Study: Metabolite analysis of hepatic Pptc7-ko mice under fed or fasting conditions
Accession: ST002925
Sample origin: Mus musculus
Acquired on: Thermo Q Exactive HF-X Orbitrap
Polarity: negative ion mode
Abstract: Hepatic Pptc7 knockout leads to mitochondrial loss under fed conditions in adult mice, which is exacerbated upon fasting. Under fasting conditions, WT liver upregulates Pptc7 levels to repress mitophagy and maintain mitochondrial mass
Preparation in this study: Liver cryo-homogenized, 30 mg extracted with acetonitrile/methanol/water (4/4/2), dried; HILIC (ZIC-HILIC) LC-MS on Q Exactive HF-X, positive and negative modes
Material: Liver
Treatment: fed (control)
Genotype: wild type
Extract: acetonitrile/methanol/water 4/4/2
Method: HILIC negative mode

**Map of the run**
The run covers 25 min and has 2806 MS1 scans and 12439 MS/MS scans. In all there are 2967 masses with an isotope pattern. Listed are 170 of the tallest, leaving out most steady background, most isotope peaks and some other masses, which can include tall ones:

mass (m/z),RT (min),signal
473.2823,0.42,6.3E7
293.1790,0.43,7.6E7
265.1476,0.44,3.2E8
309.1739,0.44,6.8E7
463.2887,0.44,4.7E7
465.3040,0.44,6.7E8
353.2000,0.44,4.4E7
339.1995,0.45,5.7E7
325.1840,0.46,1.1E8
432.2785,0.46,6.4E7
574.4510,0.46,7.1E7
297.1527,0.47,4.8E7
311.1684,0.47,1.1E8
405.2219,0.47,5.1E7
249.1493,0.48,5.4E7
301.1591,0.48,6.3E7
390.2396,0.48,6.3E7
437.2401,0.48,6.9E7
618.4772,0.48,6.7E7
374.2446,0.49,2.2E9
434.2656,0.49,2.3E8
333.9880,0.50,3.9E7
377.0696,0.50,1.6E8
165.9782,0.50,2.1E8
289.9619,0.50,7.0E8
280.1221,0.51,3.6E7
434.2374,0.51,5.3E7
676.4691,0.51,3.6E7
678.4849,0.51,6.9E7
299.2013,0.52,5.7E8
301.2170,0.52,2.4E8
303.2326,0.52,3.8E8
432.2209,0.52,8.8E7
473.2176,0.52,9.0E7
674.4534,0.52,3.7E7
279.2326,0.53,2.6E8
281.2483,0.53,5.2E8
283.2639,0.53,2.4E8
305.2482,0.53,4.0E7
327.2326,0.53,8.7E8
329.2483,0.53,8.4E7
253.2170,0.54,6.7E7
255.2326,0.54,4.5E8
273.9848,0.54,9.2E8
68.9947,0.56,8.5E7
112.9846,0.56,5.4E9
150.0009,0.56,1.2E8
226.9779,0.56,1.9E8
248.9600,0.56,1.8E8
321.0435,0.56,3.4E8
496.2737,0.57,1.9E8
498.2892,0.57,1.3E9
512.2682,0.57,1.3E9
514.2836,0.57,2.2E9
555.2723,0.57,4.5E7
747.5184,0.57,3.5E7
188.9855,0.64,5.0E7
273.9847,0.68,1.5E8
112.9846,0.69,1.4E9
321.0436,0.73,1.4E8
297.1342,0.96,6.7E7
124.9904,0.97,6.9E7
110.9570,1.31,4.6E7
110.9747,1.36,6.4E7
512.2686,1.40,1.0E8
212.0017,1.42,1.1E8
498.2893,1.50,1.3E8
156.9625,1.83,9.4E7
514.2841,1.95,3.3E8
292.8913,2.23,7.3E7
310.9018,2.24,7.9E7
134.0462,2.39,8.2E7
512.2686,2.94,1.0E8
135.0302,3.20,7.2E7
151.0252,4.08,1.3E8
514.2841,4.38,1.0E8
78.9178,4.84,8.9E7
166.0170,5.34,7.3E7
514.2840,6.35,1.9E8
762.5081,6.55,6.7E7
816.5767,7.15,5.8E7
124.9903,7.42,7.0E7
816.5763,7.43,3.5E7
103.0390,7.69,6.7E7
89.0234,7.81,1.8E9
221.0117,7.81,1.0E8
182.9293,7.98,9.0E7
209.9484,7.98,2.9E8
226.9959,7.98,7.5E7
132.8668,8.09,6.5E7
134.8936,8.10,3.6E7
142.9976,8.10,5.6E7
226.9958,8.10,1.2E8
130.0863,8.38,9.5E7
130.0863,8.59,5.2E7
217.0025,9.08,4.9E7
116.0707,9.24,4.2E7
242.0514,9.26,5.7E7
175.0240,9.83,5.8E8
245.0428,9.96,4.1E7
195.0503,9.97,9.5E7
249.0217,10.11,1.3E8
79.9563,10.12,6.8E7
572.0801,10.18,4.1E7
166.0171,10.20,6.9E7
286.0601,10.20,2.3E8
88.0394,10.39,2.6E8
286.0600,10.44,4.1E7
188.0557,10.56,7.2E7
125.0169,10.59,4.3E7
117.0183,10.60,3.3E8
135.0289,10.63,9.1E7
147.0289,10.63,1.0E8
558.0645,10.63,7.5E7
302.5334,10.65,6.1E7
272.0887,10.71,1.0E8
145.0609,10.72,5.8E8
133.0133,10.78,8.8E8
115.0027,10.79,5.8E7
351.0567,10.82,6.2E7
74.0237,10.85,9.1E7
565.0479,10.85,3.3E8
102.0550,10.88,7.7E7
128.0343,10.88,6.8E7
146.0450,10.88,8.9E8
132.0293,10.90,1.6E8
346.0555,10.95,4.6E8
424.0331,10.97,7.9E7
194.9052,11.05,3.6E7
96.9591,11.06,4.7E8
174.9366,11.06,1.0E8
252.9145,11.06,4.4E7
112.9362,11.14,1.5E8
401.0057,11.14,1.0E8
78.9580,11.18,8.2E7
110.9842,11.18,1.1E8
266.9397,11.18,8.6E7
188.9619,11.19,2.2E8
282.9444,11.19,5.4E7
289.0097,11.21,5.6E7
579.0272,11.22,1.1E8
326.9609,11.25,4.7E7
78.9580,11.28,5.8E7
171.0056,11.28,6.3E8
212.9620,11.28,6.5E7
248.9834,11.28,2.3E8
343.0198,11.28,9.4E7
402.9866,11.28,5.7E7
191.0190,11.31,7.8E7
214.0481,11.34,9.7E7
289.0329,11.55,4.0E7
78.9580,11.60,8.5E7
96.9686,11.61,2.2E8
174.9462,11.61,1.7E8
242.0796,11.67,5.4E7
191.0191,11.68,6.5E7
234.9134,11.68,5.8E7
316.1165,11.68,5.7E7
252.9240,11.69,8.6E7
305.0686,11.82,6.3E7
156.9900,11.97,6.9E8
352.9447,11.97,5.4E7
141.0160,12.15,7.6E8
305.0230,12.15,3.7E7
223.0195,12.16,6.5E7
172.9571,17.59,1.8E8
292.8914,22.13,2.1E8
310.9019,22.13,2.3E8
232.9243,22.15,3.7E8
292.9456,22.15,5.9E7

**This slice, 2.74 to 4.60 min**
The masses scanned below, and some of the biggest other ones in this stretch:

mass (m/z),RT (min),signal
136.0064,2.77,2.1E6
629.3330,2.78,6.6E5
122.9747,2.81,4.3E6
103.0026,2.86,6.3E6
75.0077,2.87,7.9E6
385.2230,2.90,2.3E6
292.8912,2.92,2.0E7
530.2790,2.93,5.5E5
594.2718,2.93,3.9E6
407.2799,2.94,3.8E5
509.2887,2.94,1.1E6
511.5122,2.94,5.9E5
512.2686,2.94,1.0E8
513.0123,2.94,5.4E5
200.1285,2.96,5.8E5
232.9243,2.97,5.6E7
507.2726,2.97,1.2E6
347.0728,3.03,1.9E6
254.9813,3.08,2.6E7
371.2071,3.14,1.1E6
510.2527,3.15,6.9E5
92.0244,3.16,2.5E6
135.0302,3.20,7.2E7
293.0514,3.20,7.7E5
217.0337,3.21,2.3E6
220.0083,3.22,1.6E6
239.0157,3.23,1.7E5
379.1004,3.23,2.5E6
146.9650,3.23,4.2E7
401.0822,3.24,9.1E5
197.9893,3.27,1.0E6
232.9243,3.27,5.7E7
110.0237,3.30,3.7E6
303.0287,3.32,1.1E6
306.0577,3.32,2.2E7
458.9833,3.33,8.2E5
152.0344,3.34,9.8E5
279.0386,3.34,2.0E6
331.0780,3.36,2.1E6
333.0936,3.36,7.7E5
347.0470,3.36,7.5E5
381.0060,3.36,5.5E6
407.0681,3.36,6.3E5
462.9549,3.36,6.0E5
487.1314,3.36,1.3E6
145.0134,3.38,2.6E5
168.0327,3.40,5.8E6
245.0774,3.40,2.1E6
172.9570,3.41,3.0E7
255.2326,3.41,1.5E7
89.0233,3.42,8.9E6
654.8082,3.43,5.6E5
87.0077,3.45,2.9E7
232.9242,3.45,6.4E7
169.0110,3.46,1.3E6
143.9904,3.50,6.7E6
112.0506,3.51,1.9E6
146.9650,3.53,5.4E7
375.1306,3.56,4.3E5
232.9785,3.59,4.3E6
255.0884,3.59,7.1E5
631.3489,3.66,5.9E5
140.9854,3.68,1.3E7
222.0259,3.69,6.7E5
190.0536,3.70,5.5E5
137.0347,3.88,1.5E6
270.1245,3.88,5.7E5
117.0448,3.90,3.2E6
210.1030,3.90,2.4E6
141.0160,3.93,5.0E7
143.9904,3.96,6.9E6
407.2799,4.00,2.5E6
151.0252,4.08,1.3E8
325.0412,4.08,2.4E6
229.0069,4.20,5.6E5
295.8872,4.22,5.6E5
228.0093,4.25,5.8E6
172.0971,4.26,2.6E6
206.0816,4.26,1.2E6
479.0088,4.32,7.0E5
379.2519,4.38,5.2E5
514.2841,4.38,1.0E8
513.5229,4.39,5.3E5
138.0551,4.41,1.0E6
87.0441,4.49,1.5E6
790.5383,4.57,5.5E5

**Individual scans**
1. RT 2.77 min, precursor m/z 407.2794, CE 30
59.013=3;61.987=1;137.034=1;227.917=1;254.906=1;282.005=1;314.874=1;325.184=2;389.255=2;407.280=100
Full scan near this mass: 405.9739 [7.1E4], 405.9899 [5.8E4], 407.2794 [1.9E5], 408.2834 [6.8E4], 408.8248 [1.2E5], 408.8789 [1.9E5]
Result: Ion formula probably C24H39O5-.

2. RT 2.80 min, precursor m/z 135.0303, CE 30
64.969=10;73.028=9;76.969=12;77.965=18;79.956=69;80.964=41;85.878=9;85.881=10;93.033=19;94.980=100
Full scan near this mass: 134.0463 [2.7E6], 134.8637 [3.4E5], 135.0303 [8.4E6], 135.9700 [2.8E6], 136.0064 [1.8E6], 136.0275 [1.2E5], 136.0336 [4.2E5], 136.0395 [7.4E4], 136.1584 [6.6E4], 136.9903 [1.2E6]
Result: Ion formula probably C5H3N4O-. A better scan would help confirm this. Some main peaks are unassigned, so the spectrum may be mixed.

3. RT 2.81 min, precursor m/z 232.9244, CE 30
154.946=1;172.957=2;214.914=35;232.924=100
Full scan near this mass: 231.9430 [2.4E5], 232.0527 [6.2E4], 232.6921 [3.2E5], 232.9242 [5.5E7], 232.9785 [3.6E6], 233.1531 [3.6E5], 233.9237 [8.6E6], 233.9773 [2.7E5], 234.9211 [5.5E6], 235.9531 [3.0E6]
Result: Reads as inorganic or metal-containing ion. (p = 0.80)

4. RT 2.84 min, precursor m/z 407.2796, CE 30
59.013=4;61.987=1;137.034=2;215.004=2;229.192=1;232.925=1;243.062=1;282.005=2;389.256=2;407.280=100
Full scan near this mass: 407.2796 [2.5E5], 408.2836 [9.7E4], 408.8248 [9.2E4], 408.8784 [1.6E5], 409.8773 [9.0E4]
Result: Ion formula probably C24H39O5-.

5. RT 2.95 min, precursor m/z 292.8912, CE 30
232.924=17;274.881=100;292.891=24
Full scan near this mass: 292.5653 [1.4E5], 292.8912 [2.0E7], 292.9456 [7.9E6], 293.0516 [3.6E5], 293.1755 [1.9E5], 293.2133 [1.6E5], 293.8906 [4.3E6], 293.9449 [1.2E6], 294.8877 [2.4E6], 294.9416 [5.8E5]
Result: Ion formula probably C5H3Cl2O8S-. (p = 0.69).
Assigned peaks: 232.924: C4H3Cl2O7- | 274.881: C5HCl2O7S- | 292.891: precursor

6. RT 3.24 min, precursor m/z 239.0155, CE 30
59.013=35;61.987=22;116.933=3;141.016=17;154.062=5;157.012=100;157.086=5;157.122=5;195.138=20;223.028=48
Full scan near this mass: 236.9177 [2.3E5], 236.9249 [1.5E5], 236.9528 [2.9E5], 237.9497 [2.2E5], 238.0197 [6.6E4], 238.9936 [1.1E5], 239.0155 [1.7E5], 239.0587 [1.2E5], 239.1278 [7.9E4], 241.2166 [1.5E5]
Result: Formula: undetermined. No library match. The spectrum may be mixed.

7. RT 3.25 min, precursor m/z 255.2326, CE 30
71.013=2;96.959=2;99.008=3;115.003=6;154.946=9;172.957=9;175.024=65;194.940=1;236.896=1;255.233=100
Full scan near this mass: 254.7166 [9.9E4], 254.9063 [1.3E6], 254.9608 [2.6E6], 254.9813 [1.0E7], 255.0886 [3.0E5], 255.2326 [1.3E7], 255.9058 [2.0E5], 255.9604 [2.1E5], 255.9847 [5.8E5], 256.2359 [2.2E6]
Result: Ion formula probably C16H31O2-. A better scan would help confirm this. The spectrum may be mixed.

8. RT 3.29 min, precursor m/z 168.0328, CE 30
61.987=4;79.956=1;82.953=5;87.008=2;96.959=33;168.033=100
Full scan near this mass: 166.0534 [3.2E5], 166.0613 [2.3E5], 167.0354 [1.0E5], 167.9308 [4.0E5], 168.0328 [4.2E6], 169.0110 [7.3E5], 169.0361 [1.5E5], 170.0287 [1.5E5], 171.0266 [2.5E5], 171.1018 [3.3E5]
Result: Reads as inorganic or metal-containing ion. (p = 0.80)

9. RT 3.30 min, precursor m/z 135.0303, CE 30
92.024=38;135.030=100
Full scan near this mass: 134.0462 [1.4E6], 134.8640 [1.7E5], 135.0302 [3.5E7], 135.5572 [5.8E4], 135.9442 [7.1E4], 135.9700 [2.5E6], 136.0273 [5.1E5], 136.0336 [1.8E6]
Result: The ion is C5H3N4O-. A better scan would help confirm this. (p = 0.96).
Assigned peaks: 92.024: C4H2N3- | 135.030: precursor

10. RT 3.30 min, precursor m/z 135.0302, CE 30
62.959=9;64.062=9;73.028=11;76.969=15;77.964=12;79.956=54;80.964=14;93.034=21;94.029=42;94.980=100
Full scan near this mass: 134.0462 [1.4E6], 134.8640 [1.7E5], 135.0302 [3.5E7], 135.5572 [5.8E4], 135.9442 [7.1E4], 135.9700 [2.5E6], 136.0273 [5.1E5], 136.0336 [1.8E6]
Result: Ion formula probably C4H7O5-. This ion alone may not settle the call. Some main peaks are unassigned, so the spectrum may be mixed.

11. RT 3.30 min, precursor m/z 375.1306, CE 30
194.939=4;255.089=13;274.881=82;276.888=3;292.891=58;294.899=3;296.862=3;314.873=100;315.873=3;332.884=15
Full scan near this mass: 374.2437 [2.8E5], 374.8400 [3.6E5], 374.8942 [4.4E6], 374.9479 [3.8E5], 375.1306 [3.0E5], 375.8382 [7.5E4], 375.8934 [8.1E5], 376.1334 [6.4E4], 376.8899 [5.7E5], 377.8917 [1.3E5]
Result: The ion is C17H19N4O6-. Some main peaks are unassigned, so the spectrum may be mixed. The spectrum may be mixed.

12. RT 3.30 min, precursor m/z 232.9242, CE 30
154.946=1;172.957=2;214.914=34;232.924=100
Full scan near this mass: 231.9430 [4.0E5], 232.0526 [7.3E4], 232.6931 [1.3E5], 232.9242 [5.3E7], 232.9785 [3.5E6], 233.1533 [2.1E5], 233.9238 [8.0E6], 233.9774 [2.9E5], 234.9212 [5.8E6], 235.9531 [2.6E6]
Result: Reads as inorganic or metal-containing ion. (p = 0.80)

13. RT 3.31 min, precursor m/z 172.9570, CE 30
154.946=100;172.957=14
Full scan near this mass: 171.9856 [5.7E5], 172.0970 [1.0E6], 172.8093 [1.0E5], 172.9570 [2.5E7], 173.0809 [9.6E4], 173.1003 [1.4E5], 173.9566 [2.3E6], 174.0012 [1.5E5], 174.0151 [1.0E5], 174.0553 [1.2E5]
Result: Reads as inorganic or metal-containing ion. A better scan would help confirm this. (p = 0.76)

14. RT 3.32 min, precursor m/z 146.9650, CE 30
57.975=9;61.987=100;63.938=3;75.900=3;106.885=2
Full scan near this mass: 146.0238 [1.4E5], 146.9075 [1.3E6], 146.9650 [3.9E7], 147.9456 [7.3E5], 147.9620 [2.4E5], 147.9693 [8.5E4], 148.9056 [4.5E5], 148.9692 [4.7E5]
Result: Reads as inorganic or metal-containing ion. (p = 0.65)

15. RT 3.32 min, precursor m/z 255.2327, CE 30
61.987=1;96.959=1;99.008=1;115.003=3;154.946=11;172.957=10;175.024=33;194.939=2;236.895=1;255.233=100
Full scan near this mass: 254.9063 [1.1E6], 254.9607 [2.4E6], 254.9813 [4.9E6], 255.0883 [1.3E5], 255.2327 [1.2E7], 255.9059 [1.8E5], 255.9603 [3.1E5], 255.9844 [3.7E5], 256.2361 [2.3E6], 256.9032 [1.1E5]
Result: Ion formula probably C16H31O2-. A better scan would help confirm this.

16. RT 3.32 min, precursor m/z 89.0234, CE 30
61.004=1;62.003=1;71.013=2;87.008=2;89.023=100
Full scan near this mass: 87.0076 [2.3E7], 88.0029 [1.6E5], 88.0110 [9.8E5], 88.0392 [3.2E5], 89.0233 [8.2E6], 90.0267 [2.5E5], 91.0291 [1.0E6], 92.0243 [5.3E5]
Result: Likely formula C3H6O3 ([M-H]-, ion C3H5O3-).

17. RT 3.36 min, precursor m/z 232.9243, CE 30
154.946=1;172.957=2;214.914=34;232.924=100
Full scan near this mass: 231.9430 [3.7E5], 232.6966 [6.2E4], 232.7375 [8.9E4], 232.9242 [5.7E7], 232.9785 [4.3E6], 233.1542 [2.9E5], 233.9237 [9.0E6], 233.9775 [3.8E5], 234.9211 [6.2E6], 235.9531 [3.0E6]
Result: Reads as inorganic or metal-containing ion. (p = 0.80)

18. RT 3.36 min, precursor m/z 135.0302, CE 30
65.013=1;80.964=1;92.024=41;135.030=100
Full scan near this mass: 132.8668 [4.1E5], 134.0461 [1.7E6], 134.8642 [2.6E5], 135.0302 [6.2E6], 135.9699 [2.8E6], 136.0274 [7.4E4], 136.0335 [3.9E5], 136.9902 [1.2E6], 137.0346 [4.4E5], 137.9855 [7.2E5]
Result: Ion formula probably C4H7O5-. This ion alone may not settle the call.

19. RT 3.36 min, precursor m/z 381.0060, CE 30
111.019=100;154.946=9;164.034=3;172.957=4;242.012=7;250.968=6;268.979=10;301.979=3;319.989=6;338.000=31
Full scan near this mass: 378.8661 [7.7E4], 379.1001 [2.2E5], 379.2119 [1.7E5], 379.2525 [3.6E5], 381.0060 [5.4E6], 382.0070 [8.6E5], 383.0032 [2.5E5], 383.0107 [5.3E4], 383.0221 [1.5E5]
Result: Candidate ion formulas, none certain: C11H13N2O9S2- 0.51. The first would be C11H14N2O9S2 as [M-H]-. Under C11H13N2O9S2-: fragments: 338.000 C10H12NO8S2-, 319.989 C10H10NO7S2-, 268.979 C7H9O7S2-, 250.968 C7H7O6S2-, 242.012 C9H8NO5S-, 172.957 C2H5O5S2-, 154.946 C2H3O4S2-, 111.019 C4H3N2O2-. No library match.

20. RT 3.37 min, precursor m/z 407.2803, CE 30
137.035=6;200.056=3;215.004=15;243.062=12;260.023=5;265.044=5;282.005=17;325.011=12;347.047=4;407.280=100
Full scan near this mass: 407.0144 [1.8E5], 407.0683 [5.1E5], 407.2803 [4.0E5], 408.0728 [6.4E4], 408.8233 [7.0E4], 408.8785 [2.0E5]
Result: Formula: undetermined. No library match. The spectrum may be mixed.

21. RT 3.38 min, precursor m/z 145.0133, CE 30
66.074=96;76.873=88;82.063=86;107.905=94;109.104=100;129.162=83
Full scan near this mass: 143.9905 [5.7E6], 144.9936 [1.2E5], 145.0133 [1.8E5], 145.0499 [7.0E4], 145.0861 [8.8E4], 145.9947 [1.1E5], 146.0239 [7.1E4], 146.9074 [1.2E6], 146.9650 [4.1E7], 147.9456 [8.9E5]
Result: Ion formula probably C5H5O5-. A better scan would help confirm this. Some main peaks are unassigned, so the spectrum may be mixed. The spectrum may be mixed.

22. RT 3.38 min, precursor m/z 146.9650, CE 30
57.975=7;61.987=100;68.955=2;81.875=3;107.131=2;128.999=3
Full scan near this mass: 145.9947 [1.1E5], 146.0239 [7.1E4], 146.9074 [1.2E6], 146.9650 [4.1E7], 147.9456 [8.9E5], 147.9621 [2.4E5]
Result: Reads as inorganic or metal-containing ion. (p = 0.65)

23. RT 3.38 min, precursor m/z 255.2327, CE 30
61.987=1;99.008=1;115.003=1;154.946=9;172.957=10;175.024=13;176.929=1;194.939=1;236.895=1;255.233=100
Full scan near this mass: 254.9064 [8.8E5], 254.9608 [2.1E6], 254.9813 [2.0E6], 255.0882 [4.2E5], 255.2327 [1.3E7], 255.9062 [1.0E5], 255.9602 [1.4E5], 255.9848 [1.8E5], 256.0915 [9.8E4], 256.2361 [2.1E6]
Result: Ion formula probably C16H31O2-. A better scan would help confirm this.

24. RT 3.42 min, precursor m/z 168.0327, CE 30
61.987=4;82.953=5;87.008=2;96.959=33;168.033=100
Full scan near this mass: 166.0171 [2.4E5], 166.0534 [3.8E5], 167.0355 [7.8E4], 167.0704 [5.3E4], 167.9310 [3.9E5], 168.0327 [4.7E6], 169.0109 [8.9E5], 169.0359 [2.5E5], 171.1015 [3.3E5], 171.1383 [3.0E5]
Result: Reads as inorganic or metal-containing ion. (p = 0.80)

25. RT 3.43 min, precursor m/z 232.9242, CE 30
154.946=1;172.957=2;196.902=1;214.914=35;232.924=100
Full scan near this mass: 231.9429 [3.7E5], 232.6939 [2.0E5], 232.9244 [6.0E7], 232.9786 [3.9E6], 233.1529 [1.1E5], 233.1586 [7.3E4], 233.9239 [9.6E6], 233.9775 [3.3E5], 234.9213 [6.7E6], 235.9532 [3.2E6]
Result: Reads as inorganic or metal-containing ion. (p = 0.80)

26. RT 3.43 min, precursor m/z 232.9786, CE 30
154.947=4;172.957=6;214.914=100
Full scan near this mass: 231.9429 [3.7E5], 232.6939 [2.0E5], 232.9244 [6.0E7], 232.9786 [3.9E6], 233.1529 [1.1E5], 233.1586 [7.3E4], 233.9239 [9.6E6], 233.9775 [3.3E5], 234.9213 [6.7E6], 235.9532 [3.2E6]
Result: Reads as inorganic or metal-containing ion. (p = 0.80) The spectrum may be mixed.

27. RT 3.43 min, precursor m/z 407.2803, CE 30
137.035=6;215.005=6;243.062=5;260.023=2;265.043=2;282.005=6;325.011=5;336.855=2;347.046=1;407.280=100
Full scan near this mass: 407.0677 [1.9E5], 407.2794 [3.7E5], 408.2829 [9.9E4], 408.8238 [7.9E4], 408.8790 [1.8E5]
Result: Formula: undetermined. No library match.

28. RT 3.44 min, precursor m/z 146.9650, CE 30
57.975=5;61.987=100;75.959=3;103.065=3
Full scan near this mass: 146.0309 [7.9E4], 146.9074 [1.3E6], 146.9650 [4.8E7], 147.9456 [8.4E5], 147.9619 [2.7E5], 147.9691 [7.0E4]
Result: Reads as inorganic or metal-containing ion. (p = 0.65)

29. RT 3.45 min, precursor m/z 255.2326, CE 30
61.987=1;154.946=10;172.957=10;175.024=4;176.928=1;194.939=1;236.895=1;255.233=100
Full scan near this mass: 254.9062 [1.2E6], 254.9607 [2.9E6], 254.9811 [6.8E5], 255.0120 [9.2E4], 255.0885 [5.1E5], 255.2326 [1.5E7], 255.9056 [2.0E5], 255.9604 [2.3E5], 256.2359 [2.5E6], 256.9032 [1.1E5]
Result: Ion formula probably C16H31O2-. A better scan would help confirm this.

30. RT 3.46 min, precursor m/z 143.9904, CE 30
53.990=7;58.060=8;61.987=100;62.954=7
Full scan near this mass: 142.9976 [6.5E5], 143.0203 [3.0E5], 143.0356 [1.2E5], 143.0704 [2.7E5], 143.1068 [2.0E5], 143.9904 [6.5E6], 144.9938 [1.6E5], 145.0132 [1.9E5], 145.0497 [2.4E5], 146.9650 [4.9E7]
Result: Reads as inorganic or metal-containing ion. (p = 0.65)

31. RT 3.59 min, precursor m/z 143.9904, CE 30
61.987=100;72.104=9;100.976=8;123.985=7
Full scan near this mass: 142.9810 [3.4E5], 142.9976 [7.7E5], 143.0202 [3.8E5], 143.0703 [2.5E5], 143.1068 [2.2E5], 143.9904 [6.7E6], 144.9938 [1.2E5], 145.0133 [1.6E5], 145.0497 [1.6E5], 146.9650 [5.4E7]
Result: Reads as inorganic or metal-containing ion. (p = 0.65)

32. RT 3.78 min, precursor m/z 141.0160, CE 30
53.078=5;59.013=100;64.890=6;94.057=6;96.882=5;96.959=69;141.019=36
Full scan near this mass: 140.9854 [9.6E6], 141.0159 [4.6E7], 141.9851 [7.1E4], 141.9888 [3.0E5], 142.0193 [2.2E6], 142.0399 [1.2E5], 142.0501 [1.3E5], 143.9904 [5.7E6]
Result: Ion formula probably C4H6NaO4-. This ion alone may not settle the call. (p = 0.54).
Assigned peaks: 59.013: C2H3O2-

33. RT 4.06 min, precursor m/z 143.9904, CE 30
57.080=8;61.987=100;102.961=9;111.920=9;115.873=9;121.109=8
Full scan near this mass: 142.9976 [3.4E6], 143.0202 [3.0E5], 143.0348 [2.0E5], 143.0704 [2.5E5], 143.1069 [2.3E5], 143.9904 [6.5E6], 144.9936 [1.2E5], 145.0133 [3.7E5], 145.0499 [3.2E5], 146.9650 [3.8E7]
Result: Reads as inorganic or metal-containing ion. (p = 0.65)

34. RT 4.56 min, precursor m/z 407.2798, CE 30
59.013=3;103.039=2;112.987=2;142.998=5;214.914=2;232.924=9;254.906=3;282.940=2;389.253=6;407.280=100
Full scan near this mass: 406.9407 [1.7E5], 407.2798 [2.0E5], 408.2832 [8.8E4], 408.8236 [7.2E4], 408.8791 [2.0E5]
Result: Formula: undetermined. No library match.

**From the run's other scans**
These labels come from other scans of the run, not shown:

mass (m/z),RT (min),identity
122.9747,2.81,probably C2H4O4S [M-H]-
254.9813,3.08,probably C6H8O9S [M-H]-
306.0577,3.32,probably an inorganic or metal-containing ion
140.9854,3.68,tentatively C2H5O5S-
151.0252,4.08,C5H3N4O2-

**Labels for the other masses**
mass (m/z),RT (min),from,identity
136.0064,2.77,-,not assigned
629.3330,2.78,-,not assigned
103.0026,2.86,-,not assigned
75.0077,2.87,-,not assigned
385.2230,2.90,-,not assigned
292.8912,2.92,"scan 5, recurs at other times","tentatively C5H3Cl2O8S- (perhaps background, or a peak's tail)"
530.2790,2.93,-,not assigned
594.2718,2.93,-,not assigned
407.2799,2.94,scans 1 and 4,tentatively C24H39O5-
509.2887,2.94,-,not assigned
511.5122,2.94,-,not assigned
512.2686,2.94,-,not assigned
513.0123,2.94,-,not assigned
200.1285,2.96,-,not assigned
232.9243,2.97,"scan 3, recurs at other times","probably an inorganic or metal-containing ion (perhaps background, or a peak's tail)"
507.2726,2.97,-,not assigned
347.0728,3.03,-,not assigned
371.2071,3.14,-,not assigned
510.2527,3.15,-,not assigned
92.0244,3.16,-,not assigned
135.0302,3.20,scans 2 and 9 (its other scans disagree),tentatively C5H3N4O- (the spectrum may be mixed)
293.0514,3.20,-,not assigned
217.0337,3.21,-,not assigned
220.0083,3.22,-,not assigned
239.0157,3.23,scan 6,not assigned
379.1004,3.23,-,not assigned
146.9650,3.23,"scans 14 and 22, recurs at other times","probably an inorganic or metal-containing ion (perhaps background, or a peak's tail)"
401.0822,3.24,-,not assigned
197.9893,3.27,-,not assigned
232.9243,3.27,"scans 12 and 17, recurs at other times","probably an inorganic or metal-containing ion (perhaps background, or a peak's tail)"
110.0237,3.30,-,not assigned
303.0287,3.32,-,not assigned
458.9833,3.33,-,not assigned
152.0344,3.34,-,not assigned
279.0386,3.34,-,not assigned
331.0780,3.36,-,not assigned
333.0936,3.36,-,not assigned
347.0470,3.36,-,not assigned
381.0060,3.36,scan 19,not assigned
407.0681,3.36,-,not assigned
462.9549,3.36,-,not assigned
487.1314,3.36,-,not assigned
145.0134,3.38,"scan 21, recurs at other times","tentatively C5H5O5- (the spectrum may be mixed) (perhaps background, or a peak's tail)"
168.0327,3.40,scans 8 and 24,probably an inorganic or metal-containing ion
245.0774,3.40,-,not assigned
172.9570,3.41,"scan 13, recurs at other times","probably an inorganic or metal-containing ion (perhaps background, or a peak's tail)"
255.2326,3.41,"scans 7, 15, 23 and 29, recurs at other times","tentatively C16H31O2- (the spectrum may be mixed) (perhaps background, or a peak's tail)"
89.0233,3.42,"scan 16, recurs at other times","probably C3H6O3 [M-H]- (perhaps background, or a peak's tail)"
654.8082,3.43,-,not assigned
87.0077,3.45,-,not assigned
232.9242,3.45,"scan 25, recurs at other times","probably an inorganic or metal-containing ion (perhaps background, or a peak's tail)"
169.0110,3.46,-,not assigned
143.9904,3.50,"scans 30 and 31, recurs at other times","probably an inorganic or metal-containing ion (perhaps background, or a peak's tail)"
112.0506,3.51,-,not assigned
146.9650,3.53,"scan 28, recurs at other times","probably an inorganic or metal-containing ion (perhaps background, or a peak's tail)"
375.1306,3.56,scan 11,probably C17H19N4O6- (the spectrum may be mixed)
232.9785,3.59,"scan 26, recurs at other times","probably an inorganic or metal-containing ion (perhaps background, or a peak's tail)"
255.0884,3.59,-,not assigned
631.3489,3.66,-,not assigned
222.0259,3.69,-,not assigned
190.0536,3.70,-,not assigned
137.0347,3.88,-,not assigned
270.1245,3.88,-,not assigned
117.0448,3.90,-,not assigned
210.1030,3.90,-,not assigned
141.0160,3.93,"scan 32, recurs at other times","tentatively C4H6NaO4- (perhaps background, or a peak's tail)"
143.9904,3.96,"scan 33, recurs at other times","probably an inorganic or metal-containing ion (perhaps background, or a peak's tail)"
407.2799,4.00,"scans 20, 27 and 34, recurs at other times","not assigned (perhaps background, or a peak's tail)"
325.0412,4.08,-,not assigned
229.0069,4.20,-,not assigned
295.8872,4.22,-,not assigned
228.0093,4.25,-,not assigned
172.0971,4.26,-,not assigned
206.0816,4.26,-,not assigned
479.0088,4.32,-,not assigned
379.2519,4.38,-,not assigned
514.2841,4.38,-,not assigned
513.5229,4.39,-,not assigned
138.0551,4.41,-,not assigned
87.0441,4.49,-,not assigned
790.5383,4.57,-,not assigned